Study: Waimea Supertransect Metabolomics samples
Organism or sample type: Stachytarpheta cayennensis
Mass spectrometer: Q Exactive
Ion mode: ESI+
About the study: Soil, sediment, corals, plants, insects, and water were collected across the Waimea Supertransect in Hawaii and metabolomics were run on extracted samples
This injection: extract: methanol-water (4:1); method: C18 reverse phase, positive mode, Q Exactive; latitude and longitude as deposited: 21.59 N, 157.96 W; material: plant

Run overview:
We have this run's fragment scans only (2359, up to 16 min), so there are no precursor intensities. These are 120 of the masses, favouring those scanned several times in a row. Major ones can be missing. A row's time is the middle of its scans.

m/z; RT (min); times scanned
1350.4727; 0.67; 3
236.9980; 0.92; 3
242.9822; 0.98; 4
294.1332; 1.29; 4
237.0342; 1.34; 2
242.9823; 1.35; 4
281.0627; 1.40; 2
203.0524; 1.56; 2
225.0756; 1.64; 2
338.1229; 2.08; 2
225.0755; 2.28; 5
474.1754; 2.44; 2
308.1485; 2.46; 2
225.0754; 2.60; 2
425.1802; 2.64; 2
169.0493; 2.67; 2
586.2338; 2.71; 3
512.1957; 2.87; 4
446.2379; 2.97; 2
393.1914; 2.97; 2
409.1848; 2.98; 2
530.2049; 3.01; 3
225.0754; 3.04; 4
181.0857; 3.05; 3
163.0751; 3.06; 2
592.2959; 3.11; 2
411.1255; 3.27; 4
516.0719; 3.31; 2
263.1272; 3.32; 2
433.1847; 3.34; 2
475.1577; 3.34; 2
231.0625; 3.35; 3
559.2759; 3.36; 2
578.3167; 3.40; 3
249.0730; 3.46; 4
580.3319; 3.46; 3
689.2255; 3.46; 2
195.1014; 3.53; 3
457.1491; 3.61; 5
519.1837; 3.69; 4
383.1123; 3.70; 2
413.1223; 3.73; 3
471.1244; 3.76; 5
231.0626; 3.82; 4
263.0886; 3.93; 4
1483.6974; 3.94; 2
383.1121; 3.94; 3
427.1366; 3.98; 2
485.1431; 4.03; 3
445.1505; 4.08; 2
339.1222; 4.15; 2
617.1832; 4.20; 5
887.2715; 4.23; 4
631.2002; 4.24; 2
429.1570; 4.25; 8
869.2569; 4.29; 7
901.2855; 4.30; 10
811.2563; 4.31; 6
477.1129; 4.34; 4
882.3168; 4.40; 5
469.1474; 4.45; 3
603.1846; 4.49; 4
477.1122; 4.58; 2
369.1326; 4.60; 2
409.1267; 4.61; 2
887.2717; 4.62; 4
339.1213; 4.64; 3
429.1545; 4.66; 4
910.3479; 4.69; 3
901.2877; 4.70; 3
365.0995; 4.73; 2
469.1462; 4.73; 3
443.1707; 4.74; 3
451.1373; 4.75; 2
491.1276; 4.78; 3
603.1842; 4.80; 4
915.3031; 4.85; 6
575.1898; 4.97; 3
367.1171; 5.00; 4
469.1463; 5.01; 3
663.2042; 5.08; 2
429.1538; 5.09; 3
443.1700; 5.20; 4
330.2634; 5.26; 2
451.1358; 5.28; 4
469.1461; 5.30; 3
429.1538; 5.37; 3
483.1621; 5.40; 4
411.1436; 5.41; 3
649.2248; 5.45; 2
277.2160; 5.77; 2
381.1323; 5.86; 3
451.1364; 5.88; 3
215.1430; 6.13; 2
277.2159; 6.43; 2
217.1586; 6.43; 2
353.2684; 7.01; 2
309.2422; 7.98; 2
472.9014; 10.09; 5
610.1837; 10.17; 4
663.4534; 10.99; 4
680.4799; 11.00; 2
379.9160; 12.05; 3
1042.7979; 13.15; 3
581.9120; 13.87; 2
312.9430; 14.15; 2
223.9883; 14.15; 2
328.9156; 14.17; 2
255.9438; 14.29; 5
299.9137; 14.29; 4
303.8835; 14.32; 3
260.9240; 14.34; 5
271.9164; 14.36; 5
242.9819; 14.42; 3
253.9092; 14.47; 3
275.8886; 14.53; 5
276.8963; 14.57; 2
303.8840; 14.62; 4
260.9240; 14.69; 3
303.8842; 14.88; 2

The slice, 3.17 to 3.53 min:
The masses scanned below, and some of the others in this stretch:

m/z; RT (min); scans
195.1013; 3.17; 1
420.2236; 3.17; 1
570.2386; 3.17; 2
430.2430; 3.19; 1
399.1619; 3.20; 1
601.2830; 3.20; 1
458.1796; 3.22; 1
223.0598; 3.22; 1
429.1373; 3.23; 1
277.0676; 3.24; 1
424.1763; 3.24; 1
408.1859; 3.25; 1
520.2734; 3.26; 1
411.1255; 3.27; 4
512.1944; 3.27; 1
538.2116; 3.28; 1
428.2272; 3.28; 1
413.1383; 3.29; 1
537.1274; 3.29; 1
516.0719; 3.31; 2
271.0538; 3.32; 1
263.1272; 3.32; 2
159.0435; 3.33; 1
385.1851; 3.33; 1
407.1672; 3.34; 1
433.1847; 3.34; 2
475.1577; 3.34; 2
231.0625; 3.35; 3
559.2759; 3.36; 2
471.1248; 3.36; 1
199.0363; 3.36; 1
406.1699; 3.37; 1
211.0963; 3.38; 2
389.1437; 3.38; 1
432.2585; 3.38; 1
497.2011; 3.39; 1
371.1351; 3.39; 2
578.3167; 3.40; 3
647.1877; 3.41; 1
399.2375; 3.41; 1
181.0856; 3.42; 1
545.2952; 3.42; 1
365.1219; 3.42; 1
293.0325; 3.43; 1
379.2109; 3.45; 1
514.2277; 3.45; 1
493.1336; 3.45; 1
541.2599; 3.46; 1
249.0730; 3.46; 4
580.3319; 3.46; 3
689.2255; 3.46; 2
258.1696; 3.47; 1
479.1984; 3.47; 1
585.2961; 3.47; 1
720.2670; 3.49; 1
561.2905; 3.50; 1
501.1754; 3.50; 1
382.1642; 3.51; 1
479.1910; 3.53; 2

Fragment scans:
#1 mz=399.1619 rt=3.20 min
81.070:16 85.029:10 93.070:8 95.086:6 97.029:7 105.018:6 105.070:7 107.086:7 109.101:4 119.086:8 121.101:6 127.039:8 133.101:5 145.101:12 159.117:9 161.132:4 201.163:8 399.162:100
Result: Candidate ion formulas, none certain: C17H28NaO9+, score 0.24. Low-mass fragments fit 161.132 C12H17+, 159.117 C12H15+, 145.101 C11H13+, 133.101 C10H13+, 127.039 C6H7O3+, 121.101 C9H13+, 119.086 C9H11+, 109.101 C8H13+, 107.086 C8H11+, 105.070 C8H9+, 105.018 C3H5O4+, 97.029 C5H5O2+, 95.086 C7H11+, 93.070 C7H9+, 85.029 C4H5O2+, 81.070 C6H9+.

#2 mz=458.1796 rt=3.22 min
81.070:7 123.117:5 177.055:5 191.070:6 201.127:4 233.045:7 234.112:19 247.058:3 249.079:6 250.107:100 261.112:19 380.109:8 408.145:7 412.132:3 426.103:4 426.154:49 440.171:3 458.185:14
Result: Tentative composition C24H28NO8+. A better scan would help confirm this. Estimated probability 0.65.
Peaks: 81.070: C6H9+; 123.117: C9H15+; 177.055: C10H9O3+; 191.070: C11H11O3+; 233.045: C12H9O5+; 234.112: C13H16NO3+; 250.107: C13H16NO4+; 261.112: C15H17O4+ (C9H11NO4 lost); 408.145: C23H22NO6+; 426.154: C23H24NO7+ (CH4O lost); 458.185: C24H28NO8+ precursor

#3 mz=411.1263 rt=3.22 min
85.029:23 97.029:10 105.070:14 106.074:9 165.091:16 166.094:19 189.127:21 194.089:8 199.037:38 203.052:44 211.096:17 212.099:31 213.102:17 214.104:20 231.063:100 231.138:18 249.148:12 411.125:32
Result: C17H24NaO10+; most likely C17H24O10 as [M+Na]+. No structure assigned. A better scan would help confirm this. Estimated probability 0.92.
Possible structures for C17H24O10 [M+Na]+ (probability): 28% Geniposide, COC(=O)C1=COC(OC2OC(CO)C(O)C(O)C2O)C2C(CO)=CCC12; 5% 7,8-Dehydropenstemonoside, COC(=O)C1=COC(OC2OC(CO)C(O)C(O)C2O)C2C(C)=CC(O)C12; 67% none of these
Peaks: 85.029: C4H5O2+; 97.029: C5H5O2+; 105.070: C8H9+; 165.091: C10H13O2+; 189.127: C13H17O+; 199.037: C10H8NaO3+; 203.052: C6H12NaO6+; 211.096: C11H15O4+; 231.063: C11H12NaO4+ (C6H12O6 lost); 231.138: C15H19O2+ (C2H5NaO8 lost); 249.148: C15H21O3+ (C2H3NaO7 lost); 411.125: C17H24NaO10+ precursor

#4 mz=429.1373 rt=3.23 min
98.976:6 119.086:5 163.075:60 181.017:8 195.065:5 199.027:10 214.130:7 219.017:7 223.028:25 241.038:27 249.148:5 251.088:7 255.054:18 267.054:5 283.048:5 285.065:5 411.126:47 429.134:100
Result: Tentative composition C17H26NaO11+. A better scan would help confirm this.

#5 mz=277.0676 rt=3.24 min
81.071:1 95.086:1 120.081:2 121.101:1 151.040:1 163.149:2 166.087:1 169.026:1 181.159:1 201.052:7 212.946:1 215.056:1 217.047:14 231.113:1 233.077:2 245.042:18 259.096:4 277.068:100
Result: Tentative composition C12H14NaO6+. Another ion of the same compound would help confirm this. Estimated probability 0.71.
Peaks: 81.071: C6H9+ (C6H5NaO6 lost); 95.086: C7H11+ (C5H3NaO6 lost); 121.101: C9H13+ (C3HNaO6 lost); 201.052: C10H10NaO3+ (C2H4O3 lost); 217.047: C10H10NaO4+ (C2H4O2 lost); 245.042: C11H10NaO5+ (CH4O lost); 277.068: C12H14NaO6+ precursor

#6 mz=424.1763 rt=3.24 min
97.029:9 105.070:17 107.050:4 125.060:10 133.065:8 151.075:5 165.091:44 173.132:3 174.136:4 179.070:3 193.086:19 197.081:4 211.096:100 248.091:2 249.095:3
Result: Low-mass fragments fit 125.060 C7H9O2+, 105.070 C8H9+, 97.029 C5H5O2+.

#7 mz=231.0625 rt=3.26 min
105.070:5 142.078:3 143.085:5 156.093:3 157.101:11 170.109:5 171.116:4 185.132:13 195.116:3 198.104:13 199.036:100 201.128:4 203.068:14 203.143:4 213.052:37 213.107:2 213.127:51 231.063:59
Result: C11H12NaO4+; most likely C11H12O4 as [M+Na]+. No structure assigned. A better scan would help confirm this. Estimated probability 0.79.
Peaks: 105.070: C8H9+ (C3H3NaO4 lost); 199.036: C10H8NaO3+ (CH4O lost); 203.068: C10H12NaO3+ (CO lost); 213.052: C11H10NaO3+ (H2O lost); 231.063: C11H12NaO4+ precursor

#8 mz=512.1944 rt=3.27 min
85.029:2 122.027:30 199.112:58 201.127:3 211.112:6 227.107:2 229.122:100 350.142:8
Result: Tentative composition C24H34NO9S+. Estimated probability 0.61.
Peaks: 122.027: C3H8NO2S+; 199.112: C14H15O+; 211.112: C15H15O+; 229.122: C15H17O2+; 350.142: C18H24NO4S+ (C6H10O5 lost)

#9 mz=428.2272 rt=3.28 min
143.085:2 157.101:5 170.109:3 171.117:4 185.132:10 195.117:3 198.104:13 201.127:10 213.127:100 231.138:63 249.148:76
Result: Tentatively Pteroside D, Cc1cc2c(c(C)c1CCOC1OC(CO)C(O)C(O)C1O)C(=O)C(C)(C)C2O or a related isomer (C21H30O8, [M+NH4]+). Estimated probability 0.50.
Possible structures for C21H30O8 [M+NH4]+ (probability): 31% Pteroside D, Cc1cc2c(c(C)c1CCOC1OC(CO)C(O)C(O)C1O)C(=O)C(C)(C)C2O; 24% Pteroside A, Cc1cc2c(c(C)c1CCOC1OC(CO)C(O)C(O)C1O)C(=O)C(C)(CO)C2; 4% Cc1cc2c(c(CO)c1CCOC1OC(CO)C(O)C(O)C1O)C(=O)C(C)C2C; 41% none of these
Peaks: 157.101: C12H13+; 185.132: C14H17+; 198.104: C14H14O+•; 201.127: C14H17O+; 213.127: C15H17O+; 231.138: C15H19O2+ (C6H15NO6 lost); 249.148: C15H21O3+ (C6H13NO5 lost)

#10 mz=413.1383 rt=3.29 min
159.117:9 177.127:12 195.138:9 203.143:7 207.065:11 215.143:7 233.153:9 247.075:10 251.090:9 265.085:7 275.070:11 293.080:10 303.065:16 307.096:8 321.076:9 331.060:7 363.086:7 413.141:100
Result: Reads as metal adduct ion. Estimated probability 0.57.

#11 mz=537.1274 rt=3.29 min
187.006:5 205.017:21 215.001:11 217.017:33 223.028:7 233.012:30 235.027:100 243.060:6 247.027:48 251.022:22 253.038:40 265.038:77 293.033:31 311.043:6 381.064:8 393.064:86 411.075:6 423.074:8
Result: Candidate ion formulas, none certain: C21H29O14S+, score 0.30.

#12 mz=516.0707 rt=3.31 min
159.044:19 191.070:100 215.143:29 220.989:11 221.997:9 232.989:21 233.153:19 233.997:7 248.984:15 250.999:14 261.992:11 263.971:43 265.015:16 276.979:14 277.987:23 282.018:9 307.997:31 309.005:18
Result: Reads as metal adduct ion. Estimated probability 0.53.

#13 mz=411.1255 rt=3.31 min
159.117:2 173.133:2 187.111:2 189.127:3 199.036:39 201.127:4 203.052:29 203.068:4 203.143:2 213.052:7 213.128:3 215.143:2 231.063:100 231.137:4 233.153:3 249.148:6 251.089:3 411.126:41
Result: C17H24NaO10+; most likely C17H24O10 as [M+Na]+. No structure assigned. Estimated probability 1.00.
Possible structures for C17H24O10 [M+Na]+ (probability): 10% COC(=O)C1=COC(OC2OC(CO)C(O)C(O)C2O)C2C1=CCC2(C)O; 90% none of these
Peaks: 199.036: C10H8NaO3+; 203.052: C6H12NaO6+; 213.052: C11H10NaO3+ (C6H14O7 lost); 231.063: C11H12NaO4+ (C6H12O6 lost); 249.148: C15H21O3+ (C2H3NaO7 lost); 411.126: C17H24NaO10+ precursor

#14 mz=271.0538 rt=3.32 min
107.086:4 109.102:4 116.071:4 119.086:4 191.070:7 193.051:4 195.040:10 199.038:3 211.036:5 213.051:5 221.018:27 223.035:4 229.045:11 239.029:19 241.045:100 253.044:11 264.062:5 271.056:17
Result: Reads as metal adduct ion. Estimated probability 0.52.

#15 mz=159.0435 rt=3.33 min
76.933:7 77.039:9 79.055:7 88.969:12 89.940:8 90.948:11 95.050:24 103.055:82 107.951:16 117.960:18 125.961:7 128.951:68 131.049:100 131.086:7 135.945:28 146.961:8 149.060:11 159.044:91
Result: Tentative composition C10H7O2+.

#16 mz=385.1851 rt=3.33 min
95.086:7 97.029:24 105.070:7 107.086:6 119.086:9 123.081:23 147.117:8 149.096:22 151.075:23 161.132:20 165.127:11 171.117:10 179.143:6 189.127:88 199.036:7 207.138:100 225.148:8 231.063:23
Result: C19H29O8+; most likely C19H28O8 as [M+H]+. No structure assigned. Estimated probability 0.75.
Peaks: 95.086: C7H11+; 97.029: C5H5O2+; 105.070: C8H9+; 107.086: C8H11+; 119.086: C9H11+; 123.081: C8H11O+; 147.117: C11H15+; 149.096: C10H13O+; 151.075: C9H11O2+; 161.132: C12H17+; 165.127: C11H17O+; 171.117: C13H15+; 179.143: C12H19O+; 189.127: C13H17O+ (C6H12O7 lost); 207.138: C13H19O2+ (C6H10O6 lost); 225.148: C13H21O3+ (C6H8O5 lost)

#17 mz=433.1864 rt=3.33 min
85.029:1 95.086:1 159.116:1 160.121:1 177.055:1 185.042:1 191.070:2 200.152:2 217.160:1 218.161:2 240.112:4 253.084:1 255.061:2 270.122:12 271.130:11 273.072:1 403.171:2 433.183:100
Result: Low-mass fragments fit 85.029 C4H5O2+.

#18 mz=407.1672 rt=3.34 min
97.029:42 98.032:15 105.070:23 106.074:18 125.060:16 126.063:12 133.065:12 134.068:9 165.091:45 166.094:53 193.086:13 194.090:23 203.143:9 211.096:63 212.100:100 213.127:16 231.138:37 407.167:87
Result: Comes out with scan 16, and the two masses fit one molecule, C19H28O8, as [M+H]+ there and [M+Na]+ here. The ion is then C19H28NaO8+.
Peaks: 97.029: C5H5O2+; 105.070: C8H9+; 125.060: C7H9O2+; 133.065: C9H9O+; 165.091: C10H13O2+; 193.086: C11H13O3+; 203.143: C14H19O+; 211.096: C11H15O4+ (C8H13NaO4 lost); 213.127: C15H17O+; 231.138: C15H19O2+ (C4H9NaO6 lost); 407.167: C19H28NaO8+ precursor

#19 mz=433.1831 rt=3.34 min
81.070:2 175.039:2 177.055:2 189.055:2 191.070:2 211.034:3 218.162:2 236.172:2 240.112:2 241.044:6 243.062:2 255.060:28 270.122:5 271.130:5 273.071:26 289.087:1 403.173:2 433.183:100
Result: Tentative composition C21H30NaO8+. Another ion of the same compound would help confirm this.

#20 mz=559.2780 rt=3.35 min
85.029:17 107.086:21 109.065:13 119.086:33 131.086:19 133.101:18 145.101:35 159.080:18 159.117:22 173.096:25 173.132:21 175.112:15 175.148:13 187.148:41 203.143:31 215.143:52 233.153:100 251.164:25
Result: Low-mass fragments fit 173.132 C13H17+, 159.117 C12H15+, 145.101 C11H13+, 133.101 C10H13+, 131.086 C10H11+, 119.086 C9H11+, 109.065 C7H9O+, 107.086 C8H11+, 85.029 C4H5O2+.

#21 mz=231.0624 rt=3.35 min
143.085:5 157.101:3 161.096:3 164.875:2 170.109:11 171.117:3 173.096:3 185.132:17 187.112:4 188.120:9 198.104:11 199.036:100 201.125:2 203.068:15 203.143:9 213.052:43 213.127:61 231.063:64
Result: C11H12NaO4+; most likely C11H12O4 as [M+Na]+. No structure assigned. Estimated probability 0.85.
Peaks: 199.036: C10H8NaO3+ (CH4O lost); 203.068: C10H12NaO3+ (CO lost); 213.052: C11H10NaO3+ (H2O lost); 231.063: C11H12NaO4+ precursor

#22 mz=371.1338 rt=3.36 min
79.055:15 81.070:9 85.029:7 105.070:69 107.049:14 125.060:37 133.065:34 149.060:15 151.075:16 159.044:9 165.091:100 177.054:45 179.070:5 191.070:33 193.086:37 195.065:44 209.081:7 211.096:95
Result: Composition C17H23O9+; not identified further. Estimated probability 1.00.
Possible structures (probability): 17% Verbenalin, COC(=O)C1=COC(OC2OC(CO)C(O)C(O)C2O)C2C(C)CC(=O)C12 as [M+H-H2O]+; 4% COC(=O)C1=COC(OC2OC3COC(C3O)C2O)C2C(C)C(=O)CC12 as [M+H]+; 79% none of these
Peaks: 79.055: C6H7+; 81.070: C6H9+; 85.029: C4H5O2+; 105.070: C8H9+; 107.049: C7H7O+; 125.060: C7H9O2+; 133.065: C9H9O+; 149.060: C9H9O2+; 151.075: C9H11O2+; 159.044: C10H7O2+; 165.091: C10H13O2+; 177.054: C10H9O3+ (C7H14O6 lost); 179.070: C10H11O3+ (C7H12O6 lost); 191.070: C11H11O3+ (C6H12O6 lost); 193.086: C11H13O3+ (C6H10O6 lost); 195.065: C10H11O4+ (C7H12O5 lost); 209.081: C11H13O4+ (C6H10O5 lost); 211.096: C11H15O4+ (C6H8O5 lost)

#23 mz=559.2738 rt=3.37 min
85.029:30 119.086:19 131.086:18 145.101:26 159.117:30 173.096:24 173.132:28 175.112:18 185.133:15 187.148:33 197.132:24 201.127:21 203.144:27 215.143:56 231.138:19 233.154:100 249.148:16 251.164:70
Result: Composition C27H43O12+; not identified further. Estimated probability 0.99. Class: Prenol lipids.
Peaks: 85.029: C4H5O2+; 119.086: C9H11+; 131.086: C10H11+; 145.101: C11H13+; 159.117: C12H15+; 173.096: C12H13O+; 173.132: C13H17+; 175.112: C12H15O+; 185.133: C14H17+; 187.148: C14H19+; 197.132: C15H17+; 201.127: C14H17O+; 203.144: C14H19O+; 215.143: C15H19O+; 231.138: C15H19O2+; 233.154: C15H21O2+; 251.164: C15H23O3+

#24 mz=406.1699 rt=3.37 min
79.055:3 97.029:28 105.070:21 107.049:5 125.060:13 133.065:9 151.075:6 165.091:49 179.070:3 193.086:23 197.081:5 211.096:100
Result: C17H28NO10+; most likely C17H24O10 as [M+NH4]+. No structure assigned. Estimated probability 0.98. Class: Prenol lipids.
Peaks: 97.029: C5H5O2+; 105.070: C8H9+; 107.049: C7H7O+; 125.060: C7H9O2+; 133.065: C9H9O+; 151.075: C9H11O2+; 165.091: C10H13O2+; 193.086: C11H13O3+; 197.081: C10H13O4+; 211.096: C11H15O4+ (C6H13NO6 lost)

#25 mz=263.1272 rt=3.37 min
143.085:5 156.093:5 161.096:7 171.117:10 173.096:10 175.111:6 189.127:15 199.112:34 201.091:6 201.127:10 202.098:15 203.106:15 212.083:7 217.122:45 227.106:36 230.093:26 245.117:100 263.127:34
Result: C15H19O4+; most likely C15H18O4 as [M+H]+. No structure assigned. Estimated probability 0.94.
Peaks: 143.085: C11H11+ (C4H8O4 lost); 161.096: C11H13O+ (C4H6O3 lost); 171.117: C13H15+ (C2H4O4 lost); 173.096: C12H13O+ (C3H6O3 lost); 175.111: C12H15O+ (C3H4O3 lost); 189.127: C13H17O+ (C2H2O3 lost); 199.112: C14H15O+ (CH2O2 + H2O lost); 201.091: C13H13O2+ (C2H6O2 lost); 201.127: C14H17O+ (CH2O3 lost); 202.098: C13H14O2+•; 203.106: C13H15O2+ (C2H4O2 lost); 217.122: C14H17O2+ (CH2O2 lost); 227.106: C15H15O2+ (2 H2O lost); 230.093: C14H14O3+•; 245.117: C15H17O3+ (H2O lost); 263.127: C15H19O4+ precursor

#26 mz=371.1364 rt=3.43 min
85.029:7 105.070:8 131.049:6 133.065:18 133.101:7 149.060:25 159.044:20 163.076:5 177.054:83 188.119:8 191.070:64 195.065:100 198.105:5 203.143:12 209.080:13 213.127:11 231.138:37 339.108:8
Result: Candidate ion formulas, none certain: C16H24N2O6P+, score 0.52. The first would be C16H23N2O6P as [M+H]+. Under C16H24N2O6P+: fragment formulas: 231.138 C15H19O2+, 213.127 C15H17O+, 203.143 C14H19O+, 191.070 C11H11O3+, 177.054 C10H9O3+, 163.076 C10H11O2+, 159.044 C10H7O2+, 149.060 C9H9O2+, 133.101 C10H13+, 133.065 C9H9O+, 131.049 C9H7O+, 105.070 C8H9+, 85.029 C4H5O2+.

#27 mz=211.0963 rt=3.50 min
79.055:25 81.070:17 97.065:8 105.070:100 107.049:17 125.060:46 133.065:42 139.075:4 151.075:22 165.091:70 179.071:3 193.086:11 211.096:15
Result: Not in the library, but it fragments like 1-acetyl-2,4-dimethoxybenzene (COc1ccc(C(C)=O)c(OC)c1) offset by +30.0106 = +CH2O. Likely C11H14O4, observed as [M+H]+. The scaffold is a hypothesis.
Peaks: 79.055: C6H7+ (C5H8O4 lost); 105.070: C8H9+ (C3H6O4 lost); 107.049: C7H7O+ (C4H8O3 lost); 125.060: C7H9O2+ (C4H6O2 lost); 133.065: C9H9O+ (C2H6O3 lost); 139.075: C8H11O2+ (C3H4O2 lost); 151.075: C9H11O2+ (C2H4O2 lost); 165.091: C10H13O2+ (CH2O2 lost); 193.086: C11H13O3+ (H2O lost); 211.096: C11H15O4+ precursor

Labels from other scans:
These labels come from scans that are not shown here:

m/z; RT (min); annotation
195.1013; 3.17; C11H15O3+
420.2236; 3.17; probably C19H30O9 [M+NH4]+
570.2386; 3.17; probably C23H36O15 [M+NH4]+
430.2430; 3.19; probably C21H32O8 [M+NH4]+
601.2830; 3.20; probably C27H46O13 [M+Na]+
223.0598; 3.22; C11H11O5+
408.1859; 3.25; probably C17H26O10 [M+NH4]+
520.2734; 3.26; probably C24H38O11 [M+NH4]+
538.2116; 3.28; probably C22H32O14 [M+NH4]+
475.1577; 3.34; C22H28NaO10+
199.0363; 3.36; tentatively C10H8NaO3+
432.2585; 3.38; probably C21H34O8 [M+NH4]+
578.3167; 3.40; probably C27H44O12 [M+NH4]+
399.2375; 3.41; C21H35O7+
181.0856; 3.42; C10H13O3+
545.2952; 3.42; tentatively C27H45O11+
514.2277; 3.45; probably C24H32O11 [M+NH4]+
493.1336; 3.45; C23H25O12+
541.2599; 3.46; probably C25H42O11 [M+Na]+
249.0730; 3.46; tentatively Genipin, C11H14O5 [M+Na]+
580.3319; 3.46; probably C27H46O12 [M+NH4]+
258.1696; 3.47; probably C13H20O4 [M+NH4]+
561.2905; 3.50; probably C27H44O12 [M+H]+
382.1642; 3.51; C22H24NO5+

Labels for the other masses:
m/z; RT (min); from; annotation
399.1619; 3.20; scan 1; unknown
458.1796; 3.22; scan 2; tentatively C24H28NO8+
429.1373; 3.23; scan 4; tentatively C17H26NaO11+
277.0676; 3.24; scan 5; tentatively C12H14NaO6+
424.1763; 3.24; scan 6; unknown
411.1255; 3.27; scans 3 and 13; probably C17H24O10 [M+Na]+
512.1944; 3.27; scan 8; tentatively C24H34NO9S+
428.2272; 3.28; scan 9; tentatively Pteroside D or an isomer, C21H30O8 [M+NH4]+
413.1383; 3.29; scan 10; probably a metal adduct ion
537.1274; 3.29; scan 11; unknown
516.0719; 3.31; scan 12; probably a metal adduct ion
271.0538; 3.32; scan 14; probably a metal adduct ion
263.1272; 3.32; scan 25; probably C15H18O4 [M+H]+
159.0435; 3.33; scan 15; tentatively C10H7O2+
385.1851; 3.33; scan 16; probably C19H28O8 [M+H]+
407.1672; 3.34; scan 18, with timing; probably [M+Na]+ of the molecule that gives 385.1851 (C19H28O8)
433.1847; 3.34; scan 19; tentatively C21H30NaO8+
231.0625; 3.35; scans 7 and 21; probably C11H12O4 [M+Na]+
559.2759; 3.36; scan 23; C27H43O12+
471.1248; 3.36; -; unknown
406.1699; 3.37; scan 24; probably C17H24O10 [M+NH4]+
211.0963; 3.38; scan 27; probably C11H14O4 [M+H]+
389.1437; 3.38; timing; probably [M+H]+ of the molecule that gives 406.1699 (C17H24O10)
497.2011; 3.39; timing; probably [M+H]+ of the molecule that gives 514.2277 (C24H32O11)
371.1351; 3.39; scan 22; C17H23O9+
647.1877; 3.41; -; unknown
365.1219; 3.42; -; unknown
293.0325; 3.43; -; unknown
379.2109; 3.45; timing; probably [M+H-2H2O]+ of the molecule that gives 432.2585 (C21H34O8)
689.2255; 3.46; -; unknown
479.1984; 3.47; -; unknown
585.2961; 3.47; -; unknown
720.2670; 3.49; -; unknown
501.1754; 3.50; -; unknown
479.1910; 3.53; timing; probably [M+H-H2O]+ of the molecule that gives 514.2277 (C24H32O11)

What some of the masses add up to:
- At 3.33 min, 2 masses probably come from one molecule, C19H28O8: 385.1851 [M+H]+ and 407.1672 [M+Na]+.
- At 3.37 min, 2 masses probably come from one molecule, C17H24O10: 406.1699 [M+NH4]+ and 389.1437 [M+H]+.
- At 3.38 min, 2 masses probably come from one molecule, C21H34O8: 432.2585 [M+NH4]+ and 379.2109 [M+H-2H2O]+.
- At 3.45 min, 3 masses probably come from one molecule, C24H32O11: 514.2277 [M+NH4]+, 497.2011 [M+H]+ and 479.1910 [M+H-H2O]+.